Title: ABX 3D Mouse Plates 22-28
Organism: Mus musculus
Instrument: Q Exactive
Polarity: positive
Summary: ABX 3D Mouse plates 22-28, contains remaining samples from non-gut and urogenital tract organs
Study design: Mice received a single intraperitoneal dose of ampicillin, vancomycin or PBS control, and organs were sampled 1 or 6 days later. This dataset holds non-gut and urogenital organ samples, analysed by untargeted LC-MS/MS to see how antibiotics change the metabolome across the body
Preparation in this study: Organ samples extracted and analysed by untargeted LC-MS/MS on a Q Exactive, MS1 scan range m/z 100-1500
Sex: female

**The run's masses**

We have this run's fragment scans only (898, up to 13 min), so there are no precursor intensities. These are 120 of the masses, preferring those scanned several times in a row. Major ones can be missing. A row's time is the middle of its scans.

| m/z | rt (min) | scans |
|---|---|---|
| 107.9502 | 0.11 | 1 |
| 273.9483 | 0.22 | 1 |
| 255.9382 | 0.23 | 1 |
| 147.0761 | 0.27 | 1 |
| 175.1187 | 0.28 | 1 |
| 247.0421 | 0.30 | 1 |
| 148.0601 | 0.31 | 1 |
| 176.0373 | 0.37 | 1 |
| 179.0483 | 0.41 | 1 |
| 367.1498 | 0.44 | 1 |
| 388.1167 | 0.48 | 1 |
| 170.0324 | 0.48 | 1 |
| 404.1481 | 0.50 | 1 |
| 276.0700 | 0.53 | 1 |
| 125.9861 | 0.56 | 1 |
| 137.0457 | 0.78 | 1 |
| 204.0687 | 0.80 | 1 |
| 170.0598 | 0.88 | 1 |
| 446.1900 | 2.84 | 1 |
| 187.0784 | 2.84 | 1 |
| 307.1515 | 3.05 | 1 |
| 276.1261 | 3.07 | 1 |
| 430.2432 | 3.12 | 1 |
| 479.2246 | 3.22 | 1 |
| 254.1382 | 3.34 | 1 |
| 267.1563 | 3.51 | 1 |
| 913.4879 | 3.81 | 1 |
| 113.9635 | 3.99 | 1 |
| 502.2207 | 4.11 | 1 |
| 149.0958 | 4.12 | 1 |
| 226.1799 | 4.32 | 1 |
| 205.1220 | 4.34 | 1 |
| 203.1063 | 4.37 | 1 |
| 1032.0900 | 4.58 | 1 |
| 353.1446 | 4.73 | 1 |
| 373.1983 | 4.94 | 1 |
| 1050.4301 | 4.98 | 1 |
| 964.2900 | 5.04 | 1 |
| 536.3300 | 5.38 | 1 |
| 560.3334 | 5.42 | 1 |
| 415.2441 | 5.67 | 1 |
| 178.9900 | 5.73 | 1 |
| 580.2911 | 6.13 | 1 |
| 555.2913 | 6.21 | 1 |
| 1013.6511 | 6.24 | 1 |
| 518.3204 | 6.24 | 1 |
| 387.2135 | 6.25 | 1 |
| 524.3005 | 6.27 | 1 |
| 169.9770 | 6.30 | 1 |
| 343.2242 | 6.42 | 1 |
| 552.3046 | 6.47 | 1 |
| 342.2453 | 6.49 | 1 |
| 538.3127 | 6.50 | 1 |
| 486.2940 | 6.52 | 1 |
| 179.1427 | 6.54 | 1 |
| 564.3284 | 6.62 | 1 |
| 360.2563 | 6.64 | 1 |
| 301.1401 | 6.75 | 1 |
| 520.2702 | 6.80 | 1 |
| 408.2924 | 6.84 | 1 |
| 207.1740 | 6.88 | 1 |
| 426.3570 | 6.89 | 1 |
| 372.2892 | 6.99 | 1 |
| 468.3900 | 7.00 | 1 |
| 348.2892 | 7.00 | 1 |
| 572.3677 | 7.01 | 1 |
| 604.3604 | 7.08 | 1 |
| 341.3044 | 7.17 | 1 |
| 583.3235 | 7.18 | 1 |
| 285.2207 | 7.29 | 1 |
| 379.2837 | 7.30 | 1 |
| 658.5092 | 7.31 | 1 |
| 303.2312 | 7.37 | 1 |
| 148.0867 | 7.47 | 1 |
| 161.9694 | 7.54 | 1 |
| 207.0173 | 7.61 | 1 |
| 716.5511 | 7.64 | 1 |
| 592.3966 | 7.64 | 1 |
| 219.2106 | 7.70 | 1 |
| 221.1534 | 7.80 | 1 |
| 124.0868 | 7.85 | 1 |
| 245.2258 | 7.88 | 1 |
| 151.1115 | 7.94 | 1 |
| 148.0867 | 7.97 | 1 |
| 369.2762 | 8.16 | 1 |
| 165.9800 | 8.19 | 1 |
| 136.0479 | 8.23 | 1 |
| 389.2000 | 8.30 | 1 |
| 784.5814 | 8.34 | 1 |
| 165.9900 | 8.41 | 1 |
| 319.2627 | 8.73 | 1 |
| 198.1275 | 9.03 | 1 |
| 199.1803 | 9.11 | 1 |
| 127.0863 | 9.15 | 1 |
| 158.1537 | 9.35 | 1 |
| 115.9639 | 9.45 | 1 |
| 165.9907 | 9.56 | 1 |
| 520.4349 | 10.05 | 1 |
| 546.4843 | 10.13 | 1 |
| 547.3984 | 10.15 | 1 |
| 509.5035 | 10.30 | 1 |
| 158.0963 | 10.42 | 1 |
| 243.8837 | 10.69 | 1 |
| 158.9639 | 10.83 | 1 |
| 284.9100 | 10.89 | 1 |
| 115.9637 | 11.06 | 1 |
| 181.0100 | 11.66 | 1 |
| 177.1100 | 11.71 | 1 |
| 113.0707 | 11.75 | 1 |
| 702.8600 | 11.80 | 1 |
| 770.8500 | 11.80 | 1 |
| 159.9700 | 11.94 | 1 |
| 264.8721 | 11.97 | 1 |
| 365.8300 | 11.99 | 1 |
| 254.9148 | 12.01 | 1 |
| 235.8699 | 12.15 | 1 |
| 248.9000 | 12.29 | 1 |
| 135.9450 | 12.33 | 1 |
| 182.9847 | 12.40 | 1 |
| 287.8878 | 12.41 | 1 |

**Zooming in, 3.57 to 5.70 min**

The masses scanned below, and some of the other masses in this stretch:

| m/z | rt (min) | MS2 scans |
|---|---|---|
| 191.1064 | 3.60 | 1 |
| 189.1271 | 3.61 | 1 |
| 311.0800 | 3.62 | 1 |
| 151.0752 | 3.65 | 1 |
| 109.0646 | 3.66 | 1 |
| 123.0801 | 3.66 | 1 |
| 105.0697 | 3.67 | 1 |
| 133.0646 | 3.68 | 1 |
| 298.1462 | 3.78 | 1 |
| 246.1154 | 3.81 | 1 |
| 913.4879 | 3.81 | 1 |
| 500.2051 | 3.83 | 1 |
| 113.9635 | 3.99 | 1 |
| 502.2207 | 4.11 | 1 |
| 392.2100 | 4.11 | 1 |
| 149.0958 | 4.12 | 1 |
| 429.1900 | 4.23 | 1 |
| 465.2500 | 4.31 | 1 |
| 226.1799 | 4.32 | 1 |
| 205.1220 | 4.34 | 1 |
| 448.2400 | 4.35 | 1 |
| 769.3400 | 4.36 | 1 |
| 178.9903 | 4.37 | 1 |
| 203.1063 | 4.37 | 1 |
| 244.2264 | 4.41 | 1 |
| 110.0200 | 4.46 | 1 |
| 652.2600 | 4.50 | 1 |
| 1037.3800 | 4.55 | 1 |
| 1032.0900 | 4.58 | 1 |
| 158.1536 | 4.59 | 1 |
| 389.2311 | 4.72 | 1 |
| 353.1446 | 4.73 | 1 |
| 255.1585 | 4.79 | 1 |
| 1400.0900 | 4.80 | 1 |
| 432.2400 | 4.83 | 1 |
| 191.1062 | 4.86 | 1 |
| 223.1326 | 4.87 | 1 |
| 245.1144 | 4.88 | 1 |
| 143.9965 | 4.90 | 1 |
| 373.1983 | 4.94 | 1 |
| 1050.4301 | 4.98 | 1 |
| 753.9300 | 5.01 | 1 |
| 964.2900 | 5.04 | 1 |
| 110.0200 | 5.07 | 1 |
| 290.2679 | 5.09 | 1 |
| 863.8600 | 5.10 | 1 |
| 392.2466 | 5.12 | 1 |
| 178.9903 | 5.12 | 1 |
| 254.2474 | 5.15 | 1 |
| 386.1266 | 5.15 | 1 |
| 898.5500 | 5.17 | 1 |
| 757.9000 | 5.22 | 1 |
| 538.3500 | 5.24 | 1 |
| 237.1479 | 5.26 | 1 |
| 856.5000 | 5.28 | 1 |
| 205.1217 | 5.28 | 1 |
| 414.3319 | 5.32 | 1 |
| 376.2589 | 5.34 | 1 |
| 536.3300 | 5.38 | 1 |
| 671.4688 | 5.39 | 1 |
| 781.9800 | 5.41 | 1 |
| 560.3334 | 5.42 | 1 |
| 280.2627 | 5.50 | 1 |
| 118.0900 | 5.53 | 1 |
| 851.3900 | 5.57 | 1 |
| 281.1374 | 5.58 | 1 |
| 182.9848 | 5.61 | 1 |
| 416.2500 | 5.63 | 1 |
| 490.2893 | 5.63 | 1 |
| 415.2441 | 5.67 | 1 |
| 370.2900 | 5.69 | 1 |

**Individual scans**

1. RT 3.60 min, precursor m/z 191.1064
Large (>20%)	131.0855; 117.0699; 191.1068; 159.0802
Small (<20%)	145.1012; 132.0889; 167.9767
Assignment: The ion is C12H15O2+.
Peaks: 191.1068 precursor; 159.0802 C11H11O+ (loss of CH4O); 145.1012 C11H13+ (loss of CH2O2); 131.0855 C10H11+ (loss of C2H4O2); 117.0699 C9H9+ (loss of C3H6O2)

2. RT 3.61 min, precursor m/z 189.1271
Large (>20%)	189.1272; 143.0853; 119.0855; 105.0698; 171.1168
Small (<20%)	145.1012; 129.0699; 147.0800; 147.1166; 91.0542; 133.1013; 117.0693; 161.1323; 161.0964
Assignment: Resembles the [M+H-2H2O]+ spectrum of Dihydrojasmonic Acid (CCCCCC1C(=O)CCC1CC(=O)O, m/z 177.1274); the precursor differs by +C. Ion formula C13H17O+. Treat the relationship as a lead only.
Peaks: 189.1272 precursor; 171.1168 C13H15+ (loss of H2O); 161.1323 C12H17+ (loss of CO); 161.0964 C11H13O+ (loss of C2H4); 147.1166 C11H15+ (loss of C2H2O); 147.0800 C10H11O+ (loss of C3H6); 145.1012 C11H13+ (loss of C2H4O); 143.0853 C11H11+ (loss of C2H6O); 133.1013 C10H13+ (loss of C3H4O); 129.0699 C10H9+ (loss of C3H8O); 119.0855 C9H11+ (loss of C4H6O); 117.0693 C9H9+ (loss of C4H8O); 105.0698 C8H9+ (loss of C5H8O); 91.0542 C7H7+ (loss of C6H10O)

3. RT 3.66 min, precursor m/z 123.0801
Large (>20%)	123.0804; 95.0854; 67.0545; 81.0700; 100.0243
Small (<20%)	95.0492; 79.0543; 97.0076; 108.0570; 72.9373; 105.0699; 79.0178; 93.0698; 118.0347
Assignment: The ion is C8H11O+.
Peaks: 123.0804 precursor; 108.0570 C7H8O+•; 105.0699 C8H9+ (loss of H2O); 95.0854 C7H11+ (loss of CO); 95.0492 C6H7O+ (loss of C2H4); 93.0698 C7H9+ (loss of CH2O); 81.0700 C6H9+ (loss of C2H2O); 79.0543 C6H7+ (loss of C2H4O); 79.0178 C5H3O+ (loss of C3H8); 67.0545 C5H7+ (loss of C3H4O)

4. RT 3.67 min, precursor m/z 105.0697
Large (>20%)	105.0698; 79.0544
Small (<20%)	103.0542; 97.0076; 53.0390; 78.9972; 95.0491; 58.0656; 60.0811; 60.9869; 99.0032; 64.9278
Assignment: The ion is C8H9+.

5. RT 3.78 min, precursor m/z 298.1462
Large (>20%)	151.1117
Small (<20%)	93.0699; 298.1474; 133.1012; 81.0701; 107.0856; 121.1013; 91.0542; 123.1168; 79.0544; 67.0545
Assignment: Ion formula probably C15H24NO3S+.
Peaks: 298.1474 precursor; 151.1117 C10H15O+; 133.1012 C10H13+; 123.1168 C9H15+; 121.1013 C9H13+; 107.0856 C8H11+; 93.0699 C7H9+; 91.0542 C7H7+; 81.0701 C6H9+; 79.0544 C6H7+; 67.0545 C5H7+

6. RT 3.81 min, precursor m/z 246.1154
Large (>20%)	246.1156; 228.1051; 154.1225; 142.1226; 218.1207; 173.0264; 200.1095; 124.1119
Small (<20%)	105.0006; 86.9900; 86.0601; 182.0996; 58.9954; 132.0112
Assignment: The ion is C11H20NO3S+.
Peaks: 246.1156 precursor; 228.1051 C11H18NO2S+ (loss of H2O); 218.1207 C10H20NO2S+ (loss of CO); 200.1095 C10H18NOS+ (loss of CH2O2); 182.0996 C10H16NS+ (loss of CH2O2 + H2O); 173.0264 C7H9O3S+ (loss of C4H11N); 154.1225 C9H16NO+ (loss of C2H4O2S); 142.1226 C8H16NO+; 132.0112 C4H6NO2S+; 124.1119 C8H14N+; 105.0006 C3H5O2S+; 86.9900 C3H3OS+; 86.0601 C4H8NO+; 58.9954 C2H3S+

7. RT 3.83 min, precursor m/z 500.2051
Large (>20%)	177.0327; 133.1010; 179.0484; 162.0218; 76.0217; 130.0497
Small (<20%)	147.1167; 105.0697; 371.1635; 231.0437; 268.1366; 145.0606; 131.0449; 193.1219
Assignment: Ion formula probably C22H34N3O8S+.
Peaks: 371.1635 C17H27N2O5S+; 268.1366 C14H22NO2S+; 193.1219 C12H17O2+; 162.0218 C5H8NO3S+; 147.1167 C11H15+; 145.0606 C5H9N2O3+; 133.1010 C10H13+; 131.0449 C4H7N2O3+; 130.0497 C5H8NO3+; 105.0697 C8H9+; 76.0217 C2H6NS+
Possible structures for C22H33N3O8S [M+H]+ (probability): CCCC=CC=CC=CC(CC(=O)O)SCC(NC(=O)CCC(N)C(=O)O)C(=O)NCC(=O)O (in silico) (11%); other (89%)

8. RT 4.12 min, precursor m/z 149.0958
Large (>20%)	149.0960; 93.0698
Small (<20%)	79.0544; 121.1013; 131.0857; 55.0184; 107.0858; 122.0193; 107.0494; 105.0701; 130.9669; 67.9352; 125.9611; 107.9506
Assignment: The ion is C10H13O+.
Peaks: 149.0960 precursor; 131.0857 C10H11+ (loss of H2O); 121.1013 C9H13+ (loss of CO); 107.0858 C8H11+ (loss of C2H2O); 107.0494 C7H7O+ (loss of C3H6); 105.0701 C8H9+ (loss of C2H4O); 93.0698 C7H9+ (loss of C3H4O); 79.0544 C6H7+ (loss of C4H6O); 55.0184 C3H3O+ (loss of C7H10)
Possible structures for C10H14O2 [M+H-H2O]+ (probability): 4-cyclohexa-1,5-dien-1-ylbutanoic acid, O=C(O)CCCC1=CCCC=C1 (4%); other (96%)

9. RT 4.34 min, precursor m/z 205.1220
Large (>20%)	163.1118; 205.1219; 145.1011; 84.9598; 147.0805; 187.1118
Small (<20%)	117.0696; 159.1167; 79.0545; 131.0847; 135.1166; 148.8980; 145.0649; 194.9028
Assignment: The ion is C13H17O2+.
Peaks: 205.1219 precursor; 187.1118 C13H15O+ (loss of H2O); 163.1118 C11H15O+ (loss of C2H2O); 159.1167 C12H15+ (loss of CH2O2); 147.0805 C10H11O+ (loss of C3H6O); 145.1011 C11H13+ (loss of C2H4O2); 145.0649 C10H9O+ (loss of C3H8O); 135.1166 C10H15+ (loss of C3H2O2); 131.0847 C10H11+ (loss of C3H6O2); 117.0696 C9H9+ (loss of C4H8O2); 79.0545 C6H7+

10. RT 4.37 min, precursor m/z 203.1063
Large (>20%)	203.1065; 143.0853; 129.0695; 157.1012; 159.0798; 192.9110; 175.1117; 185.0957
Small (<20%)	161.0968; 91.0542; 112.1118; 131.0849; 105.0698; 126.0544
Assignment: The ion is C13H15O2+.
Peaks: 203.1065 precursor; 185.0957 C13H13O+ (loss of H2O); 175.1117 C12H15O+ (loss of CO); 161.0968 C11H13O+ (loss of C2H2O); 159.0798 C11H11O+ (loss of C2H4O); 157.1012 C12H13+ (loss of CH2O2); 143.0853 C11H11+ (loss of C2H4O2); 131.0849 C10H11+ (loss of C3H4O2); 129.0695 C10H9+ (loss of C3H6O2); 105.0698 C8H9+ (loss of C5H6O2); 91.0542 C7H7+

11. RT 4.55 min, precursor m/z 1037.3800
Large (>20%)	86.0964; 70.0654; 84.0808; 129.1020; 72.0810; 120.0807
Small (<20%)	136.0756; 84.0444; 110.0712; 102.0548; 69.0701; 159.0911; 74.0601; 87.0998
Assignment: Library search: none. Formula: undetermined. Small ions: 159.0911 C10H11N2+, 136.0756 C8H10NO+, 129.1020 C6H13N2O+, 120.0807 C8H10N+, 110.0712 C5H8N3+, 102.0548 C4H8NO2+, 86.0964 C5H12N+, 84.0808 C5H10N+, 84.0444 C4H6NO+, 74.0601 C3H8NO+, 72.0810 C4H10N+, 70.0654 C4H8N+, 69.0701 C5H9+. Commonly read as 136.0756 (tyrosine immonium), 120.0807 (phenylalanine immonium), 86.0964 (leucine or isoleucine immonium), though other structures fit.

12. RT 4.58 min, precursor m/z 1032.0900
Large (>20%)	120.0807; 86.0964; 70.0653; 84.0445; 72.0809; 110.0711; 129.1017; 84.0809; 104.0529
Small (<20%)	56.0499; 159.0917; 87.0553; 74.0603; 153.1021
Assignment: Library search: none. Formula: undetermined. Small ions: 159.0917 C10H11N2+, 153.1021 C8H13N2O+, 129.1017 C6H13N2O+, 120.0807 C8H10N+, 110.0711 C5H8N3+, 87.0553 C3H7N2O+, 86.0964 C5H12N+, 84.0809 C5H10N+, 84.0445 C4H6NO+, 74.0603 C3H8NO+, 72.0809 C4H10N+, 70.0653 C4H8N+, 56.0499 C3H6N+. Commonly read as 159.0917 (tryptophan immonium), 120.0807 (phenylalanine immonium), 110.0711 (histidine immonium), though other structures fit.

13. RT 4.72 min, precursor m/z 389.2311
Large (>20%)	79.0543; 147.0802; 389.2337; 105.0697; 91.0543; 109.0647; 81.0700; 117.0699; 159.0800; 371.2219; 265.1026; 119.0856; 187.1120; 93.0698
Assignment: The ion is C23H33O5+.
Peaks: 389.2337 precursor; 371.2219 C23H31O4+ (loss of H2O); 187.1120 C13H15O+; 159.0800 C11H11O+; 147.0802 C10H11O+; 119.0856 C9H11+; 117.0699 C9H9+; 109.0647 C7H9O+; 105.0697 C8H9+; 93.0698 C7H9+; 91.0543 C7H7+; 81.0700 C6H9+; 79.0543 C6H7+

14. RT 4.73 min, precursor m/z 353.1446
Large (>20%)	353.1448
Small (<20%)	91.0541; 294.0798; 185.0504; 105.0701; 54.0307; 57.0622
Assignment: The ion is C25H22P+.

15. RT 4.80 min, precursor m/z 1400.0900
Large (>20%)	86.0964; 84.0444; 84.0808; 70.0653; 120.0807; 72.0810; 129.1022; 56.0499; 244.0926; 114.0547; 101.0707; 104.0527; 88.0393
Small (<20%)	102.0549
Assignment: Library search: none. Formula: undetermined. Small ions: 129.1022 C6H13N2O+, 120.0807 C8H10N+, 114.0547 C5H8NO2+, 102.0549 C4H8NO2+, 101.0707 C4H9N2O+, 88.0393 C3H6NO2+, 86.0964 C5H12N+, 84.0808 C5H10N+, 84.0444 C4H6NO+, 72.0810 C4H10N+, 70.0653 C4H8N+, 56.0499 C3H6N+. Commonly read as 120.0807 (phenylalanine immonium), 86.0964 (leucine or isoleucine immonium), 84.0808 (lysine or pipecolate immonium), though other structures fit.

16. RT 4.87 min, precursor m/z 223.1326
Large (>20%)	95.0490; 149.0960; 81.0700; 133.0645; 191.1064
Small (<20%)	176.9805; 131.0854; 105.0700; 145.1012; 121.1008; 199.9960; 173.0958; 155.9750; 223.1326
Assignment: The ion is C13H19O3+.
Peaks: 223.1326 precursor; 191.1064 C12H15O2+ (loss of CH4O); 173.0958 C12H13O+; 149.0960 C10H13O+ (loss of C3H6O2); 145.1012 C11H13+ (loss of C2H6O3); 133.0645 C9H9O+ (loss of C4H10O2); 131.0854 C10H11+ (loss of C3H8O3); 121.1008 C9H13+; 105.0700 C8H9+; 95.0490 C6H7O+; 81.0700 C6H9+

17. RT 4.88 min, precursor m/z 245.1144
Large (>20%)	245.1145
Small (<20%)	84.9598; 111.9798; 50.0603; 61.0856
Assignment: The ion is C13H18NaO3+. Another ion of the same compound would help confirm this.

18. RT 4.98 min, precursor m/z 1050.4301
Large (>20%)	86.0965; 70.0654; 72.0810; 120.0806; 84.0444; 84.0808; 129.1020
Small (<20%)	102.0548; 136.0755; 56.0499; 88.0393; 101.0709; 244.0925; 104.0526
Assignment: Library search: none. Formula: undetermined. Small ions: 136.0755 C8H10NO+, 129.1020 C6H13N2O+, 120.0806 C8H10N+, 102.0548 C4H8NO2+, 101.0709 C4H9N2O+, 88.0393 C3H6NO2+, 86.0965 C5H12N+, 84.0808 C5H10N+, 84.0444 C4H6NO+, 72.0810 C4H10N+, 70.0654 C4H8N+, 56.0499 C3H6N+. Commonly read as 136.0755 (tyrosine immonium), 120.0806 (phenylalanine immonium), 86.0965 (leucine or isoleucine immonium), though other structures fit.

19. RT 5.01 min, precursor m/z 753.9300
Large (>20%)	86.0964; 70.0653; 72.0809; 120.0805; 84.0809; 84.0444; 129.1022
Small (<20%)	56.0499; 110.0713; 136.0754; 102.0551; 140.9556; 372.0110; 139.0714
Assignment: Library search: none. Formula: undetermined. Small ions: 136.0754 C8H10NO+, 129.1022 C6H13N2O+, 120.0805 C8H10N+, 110.0713 C5H8N3+, 102.0551 C4H8NO2+, 86.0964 C5H12N+, 84.0809 C5H10N+, 84.0444 C4H6NO+, 72.0809 C4H10N+, 70.0653 C4H8N+, 56.0499 C3H6N+. Commonly read as 120.0805 (phenylalanine immonium), 86.0964 (leucine or isoleucine immonium), 84.0809 (lysine or pipecolate immonium), though other structures fit.

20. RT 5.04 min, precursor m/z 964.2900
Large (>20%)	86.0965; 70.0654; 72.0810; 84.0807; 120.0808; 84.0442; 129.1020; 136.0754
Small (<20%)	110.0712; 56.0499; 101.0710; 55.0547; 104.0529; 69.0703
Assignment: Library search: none. Formula: undetermined. Small ions: 136.0754 C8H10NO+, 129.1020 C6H13N2O+, 120.0808 C8H10N+, 110.0712 C5H8N3+, 101.0710 C4H9N2O+, 86.0965 C5H12N+, 84.0807 C5H10N+, 84.0442 C4H6NO+, 72.0810 C4H10N+, 70.0654 C4H8N+, 69.0703 C5H9+, 56.0499 C3H6N+, 55.0547 C4H7+. Commonly read as 136.0754 (tyrosine immonium), 120.0808 (phenylalanine immonium), 110.0712 (histidine immonium), though other structures fit.

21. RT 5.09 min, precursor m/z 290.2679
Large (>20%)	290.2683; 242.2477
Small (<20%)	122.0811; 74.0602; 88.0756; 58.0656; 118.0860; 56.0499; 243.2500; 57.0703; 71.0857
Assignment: Likely formula C16H35NO3 ([M+H]+, ion C16H36NO3+). Likely class: Organonitrogen compounds.
Peaks: 290.2683 precursor; 242.2477 C15H32NO+ (loss of CH4O2); 122.0811 C4H12NO3+; 118.0860 C5H12NO2+; 88.0756 C4H10NO+; 74.0602 C3H8NO+; 71.0857 C5H11+; 58.0656 C3H8N+; 57.0703 C4H9+; 56.0499 C3H6N+
Possible structures for C16H35NO3 [M+H]+ (probability): N,N-bis(2-hydroxyethyl)dodecan-1-amine oxide, CCCCCCCCCCCC[N+]([O-])(CCO)CCO (49%); other (51%)

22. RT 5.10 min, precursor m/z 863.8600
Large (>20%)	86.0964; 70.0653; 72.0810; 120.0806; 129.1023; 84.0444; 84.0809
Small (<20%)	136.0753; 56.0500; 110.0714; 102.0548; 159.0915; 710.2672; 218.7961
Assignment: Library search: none. Formula: undetermined. Small ions: 159.0915 C10H11N2+, 136.0753 C8H10NO+, 129.1023 C6H13N2O+, 120.0806 C8H10N+, 110.0714 C5H8N3+, 102.0548 C4H8NO2+, 86.0964 C5H12N+, 84.0809 C5H10N+, 84.0444 C4H6NO+, 72.0810 C4H10N+, 70.0653 C4H8N+. Commonly read as 136.0753 (tyrosine immonium), 120.0806 (phenylalanine immonium), 86.0964 (leucine or isoleucine immonium), though other structures fit.

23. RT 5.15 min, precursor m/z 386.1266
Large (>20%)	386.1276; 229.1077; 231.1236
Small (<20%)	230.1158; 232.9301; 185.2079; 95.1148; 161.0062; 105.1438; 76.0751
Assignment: Likely formula C18H19N5O3S ([M+H]+, ion C18H20N5O3S+).
Peaks: 386.1276 precursor; 231.1236 C12H15N4O+; 230.1158 C12H14N4O+•; 229.1077 C12H13N4O+; 161.0062 C9H5OS+; 76.0751 C3H10NO+
Possible structures for C18H19N5O3S [M+H]+ (probability): Nc1ccc(S(=O)(=O)Nc2nc3ccccc3nc2N2CCOCC2)cc1 (30%); other (70%)

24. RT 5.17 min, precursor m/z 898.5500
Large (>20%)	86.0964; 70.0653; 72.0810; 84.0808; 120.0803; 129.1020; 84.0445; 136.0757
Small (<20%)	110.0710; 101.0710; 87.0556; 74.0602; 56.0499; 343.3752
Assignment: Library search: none. Formula: undetermined. Small ions: 136.0757 C8H10NO+, 129.1020 C6H13N2O+, 120.0803 C8H10N+, 110.0710 C5H8N3+, 101.0710 C4H9N2O+, 87.0556 C3H7N2O+, 86.0964 C5H12N+, 84.0808 C5H10N+, 84.0445 C4H6NO+, 74.0602 C3H8NO+, 72.0810 C4H10N+, 70.0653 C4H8N+, 56.0499 C3H6N+. Commonly read as 136.0757 (tyrosine immonium), 120.0803 (phenylalanine immonium), 110.0710 (histidine immonium), though other structures fit.

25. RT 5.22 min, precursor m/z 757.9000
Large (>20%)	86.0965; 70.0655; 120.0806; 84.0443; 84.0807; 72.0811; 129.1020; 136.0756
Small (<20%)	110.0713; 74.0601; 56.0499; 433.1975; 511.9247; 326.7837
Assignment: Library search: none. Formula: undetermined. Small ions: 136.0756 C8H10NO+, 129.1020 C6H13N2O+, 120.0806 C8H10N+, 110.0713 C5H8N3+, 86.0965 C5H12N+, 84.0807 C5H10N+, 84.0443 C4H6NO+, 74.0601 C3H8NO+, 72.0811 C4H10N+, 70.0655 C4H8N+, 56.0499 C3H6N+. Commonly read as 136.0756 (tyrosine immonium), 120.0806 (phenylalanine immonium), 86.0965 (leucine or isoleucine immonium), though other structures fit.

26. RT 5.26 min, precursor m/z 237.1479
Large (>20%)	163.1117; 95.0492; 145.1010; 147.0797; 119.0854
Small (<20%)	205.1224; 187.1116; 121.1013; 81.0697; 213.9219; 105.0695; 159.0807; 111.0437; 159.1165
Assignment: The ion is C14H21O3+.
Peaks: 205.1224 C13H17O2+ (loss of CH4O); 187.1116 C13H15O+; 163.1117 C11H15O+ (loss of C3H6O2); 159.1165 C12H15+ (loss of C2H6O3); 159.0807 C11H11O+; 147.0797 C10H11O+ (loss of C4H10O2); 145.1010 C11H13+ (loss of C3H8O3); 121.1013 C9H13+; 119.0854 C9H11+; 111.0437 C6H7O2+; 105.0695 C8H9+; 95.0492 C6H7O+; 81.0697 C6H9+

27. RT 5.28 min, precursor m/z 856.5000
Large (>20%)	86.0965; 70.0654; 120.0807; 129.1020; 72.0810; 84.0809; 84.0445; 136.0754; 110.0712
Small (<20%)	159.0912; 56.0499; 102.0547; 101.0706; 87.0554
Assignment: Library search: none. Formula: undetermined. Small ions: 159.0912 C10H11N2+, 136.0754 C8H10NO+, 129.1020 C6H13N2O+, 120.0807 C8H10N+, 110.0712 C5H8N3+, 102.0547 C4H8NO2+, 101.0706 C4H9N2O+, 87.0554 C3H7N2O+, 86.0965 C5H12N+, 84.0809 C5H10N+, 84.0445 C4H6NO+, 72.0810 C4H10N+, 70.0654 C4H8N+, 56.0499 C3H6N+. Commonly read as 136.0754 (tyrosine immonium), 120.0807 (phenylalanine immonium), 110.0712 (histidine immonium), though other structures fit.

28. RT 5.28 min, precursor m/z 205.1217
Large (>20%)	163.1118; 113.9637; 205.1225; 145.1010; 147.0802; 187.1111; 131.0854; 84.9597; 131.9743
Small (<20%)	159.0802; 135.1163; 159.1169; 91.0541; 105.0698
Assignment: The ion is C13H17O2+.
Peaks: 205.1225 precursor; 187.1111 C13H15O+ (loss of H2O); 163.1118 C11H15O+ (loss of C2H2O); 159.1169 C12H15+ (loss of CH2O2); 159.0802 C11H11O+ (loss of C2H6O); 147.0802 C10H11O+ (loss of C3H6O); 145.1010 C11H13+ (loss of C2H4O2); 135.1163 C10H15+ (loss of C3H2O2); 131.0854 C10H11+ (loss of C3H6O2); 105.0698 C8H9+; 91.0541 C7H7+

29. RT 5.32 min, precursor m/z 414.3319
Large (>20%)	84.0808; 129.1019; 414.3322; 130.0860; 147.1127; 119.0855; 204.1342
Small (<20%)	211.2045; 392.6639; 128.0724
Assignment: Likely formula C22H43N3O4 ([M+H]+, ion C22H44N3O4+).
Peaks: 414.3322 precursor; 204.1342 C8H18N3O3+; 147.1127 C6H15N2O2+; 130.0860 C6H12NO2+; 129.1019 C6H13N2O+; 119.0855 C9H11+; 84.0808 C5H10N+
Possible structures for C22H43N3O4 [M+H]+ (probability): CCCCCCCCCCCCCC(=O)NCC(=O)NC(CCCCN)C(=O)O (in silico) (22%); other (78%)

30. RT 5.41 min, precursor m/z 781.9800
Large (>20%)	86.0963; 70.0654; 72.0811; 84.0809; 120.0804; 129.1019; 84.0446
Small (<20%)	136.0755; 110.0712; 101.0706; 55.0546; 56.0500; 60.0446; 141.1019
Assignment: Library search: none. Formula: undetermined. Small ions: 141.1019 C7H13N2O+, 136.0755 C8H10NO+, 129.1019 C6H13N2O+, 120.0804 C8H10N+, 110.0712 C5H8N3+, 101.0706 C4H9N2O+, 86.0963 C5H12N+, 84.0809 C5H10N+, 84.0446 C4H6NO+, 72.0811 C4H10N+, 70.0654 C4H8N+, 60.0446 C2H6NO+, 56.0500 C3H6N+, 55.0546 C4H7+. Commonly read as 120.0804 (phenylalanine immonium), 86.0963 (leucine or isoleucine immonium), 84.0809 (lysine or pipecolate immonium), though other structures fit.

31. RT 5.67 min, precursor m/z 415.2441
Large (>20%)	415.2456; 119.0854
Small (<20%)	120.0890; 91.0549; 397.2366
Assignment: Tentatively the lipid MG 20:5;O (C23H36O5, [M+Na]+). Another ion of the same compound would help confirm this.
Peaks: 415.2456 precursor; 119.0854 C9H11+

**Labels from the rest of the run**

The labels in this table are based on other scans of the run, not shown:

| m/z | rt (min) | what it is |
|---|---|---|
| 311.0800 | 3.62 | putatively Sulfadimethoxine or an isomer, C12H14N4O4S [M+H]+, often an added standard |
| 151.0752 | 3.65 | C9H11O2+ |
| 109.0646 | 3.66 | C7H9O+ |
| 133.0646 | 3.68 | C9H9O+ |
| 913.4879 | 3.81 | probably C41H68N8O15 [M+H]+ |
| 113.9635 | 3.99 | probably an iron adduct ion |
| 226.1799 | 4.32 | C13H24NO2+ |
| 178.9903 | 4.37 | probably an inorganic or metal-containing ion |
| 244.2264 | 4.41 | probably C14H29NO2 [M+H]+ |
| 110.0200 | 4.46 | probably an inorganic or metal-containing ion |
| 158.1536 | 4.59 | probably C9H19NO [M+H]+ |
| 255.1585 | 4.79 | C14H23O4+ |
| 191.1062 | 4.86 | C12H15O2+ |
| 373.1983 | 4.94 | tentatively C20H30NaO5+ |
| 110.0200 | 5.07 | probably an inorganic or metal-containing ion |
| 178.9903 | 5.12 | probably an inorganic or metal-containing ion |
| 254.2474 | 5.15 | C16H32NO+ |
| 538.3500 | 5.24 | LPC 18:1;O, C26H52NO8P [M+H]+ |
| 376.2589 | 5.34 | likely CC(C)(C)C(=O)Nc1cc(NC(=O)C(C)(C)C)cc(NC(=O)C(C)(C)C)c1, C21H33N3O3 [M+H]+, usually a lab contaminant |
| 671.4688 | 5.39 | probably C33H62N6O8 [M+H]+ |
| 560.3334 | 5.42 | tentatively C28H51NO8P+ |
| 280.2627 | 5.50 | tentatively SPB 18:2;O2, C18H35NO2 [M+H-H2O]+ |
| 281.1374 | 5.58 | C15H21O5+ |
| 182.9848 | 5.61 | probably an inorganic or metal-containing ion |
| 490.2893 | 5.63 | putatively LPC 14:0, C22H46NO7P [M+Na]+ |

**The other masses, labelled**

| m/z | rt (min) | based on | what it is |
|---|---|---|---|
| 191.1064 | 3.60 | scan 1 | C12H15O2+ |
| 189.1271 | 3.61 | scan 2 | C13H17O+ |
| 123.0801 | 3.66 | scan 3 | C8H11O+ |
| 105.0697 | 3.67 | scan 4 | probably C8H9+ |
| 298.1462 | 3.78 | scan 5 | tentatively C15H24NO3S+ |
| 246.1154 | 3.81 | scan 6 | C11H20NO3S+ |
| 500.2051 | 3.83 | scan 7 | tentatively C22H34N3O8S+ |
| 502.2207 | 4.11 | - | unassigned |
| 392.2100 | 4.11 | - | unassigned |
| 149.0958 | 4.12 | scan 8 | C10H13O+ |
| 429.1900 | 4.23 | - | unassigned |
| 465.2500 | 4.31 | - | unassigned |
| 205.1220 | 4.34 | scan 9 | C13H17O2+ |
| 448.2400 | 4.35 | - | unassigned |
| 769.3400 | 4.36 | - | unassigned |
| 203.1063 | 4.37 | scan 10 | C13H15O2+ |
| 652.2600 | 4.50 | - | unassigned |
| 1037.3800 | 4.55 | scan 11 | unassigned |
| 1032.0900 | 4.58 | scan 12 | unassigned |
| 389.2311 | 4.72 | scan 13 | C23H33O5+ |
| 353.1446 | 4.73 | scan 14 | probably C25H22P+ |
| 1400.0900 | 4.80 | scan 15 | unassigned |
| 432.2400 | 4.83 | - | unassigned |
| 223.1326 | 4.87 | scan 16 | C13H19O3+ |
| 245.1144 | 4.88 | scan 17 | probably C13H18NaO3+ |
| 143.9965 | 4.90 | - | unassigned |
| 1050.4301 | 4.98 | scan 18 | unassigned |
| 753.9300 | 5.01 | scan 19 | unassigned |
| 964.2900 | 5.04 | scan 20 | unassigned |
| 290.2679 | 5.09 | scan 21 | probably C16H35NO3 [M+H]+ |
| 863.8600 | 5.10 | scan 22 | unassigned |
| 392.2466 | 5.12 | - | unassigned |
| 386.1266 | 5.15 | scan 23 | probably C18H19N5O3S [M+H]+ |
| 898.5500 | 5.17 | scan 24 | unassigned |
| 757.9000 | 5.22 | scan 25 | unassigned |
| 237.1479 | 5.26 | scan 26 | C14H21O3+ |
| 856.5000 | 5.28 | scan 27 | unassigned |
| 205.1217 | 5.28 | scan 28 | C13H17O2+ |
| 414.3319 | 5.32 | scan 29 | probably C22H43N3O4 [M+H]+ |
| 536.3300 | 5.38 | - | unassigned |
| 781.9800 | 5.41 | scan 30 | unassigned |
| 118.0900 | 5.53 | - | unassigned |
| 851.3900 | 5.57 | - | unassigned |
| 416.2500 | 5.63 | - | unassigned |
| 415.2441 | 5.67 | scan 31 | tentatively MG 20:5;O, C23H36O5 [M+Na]+ |
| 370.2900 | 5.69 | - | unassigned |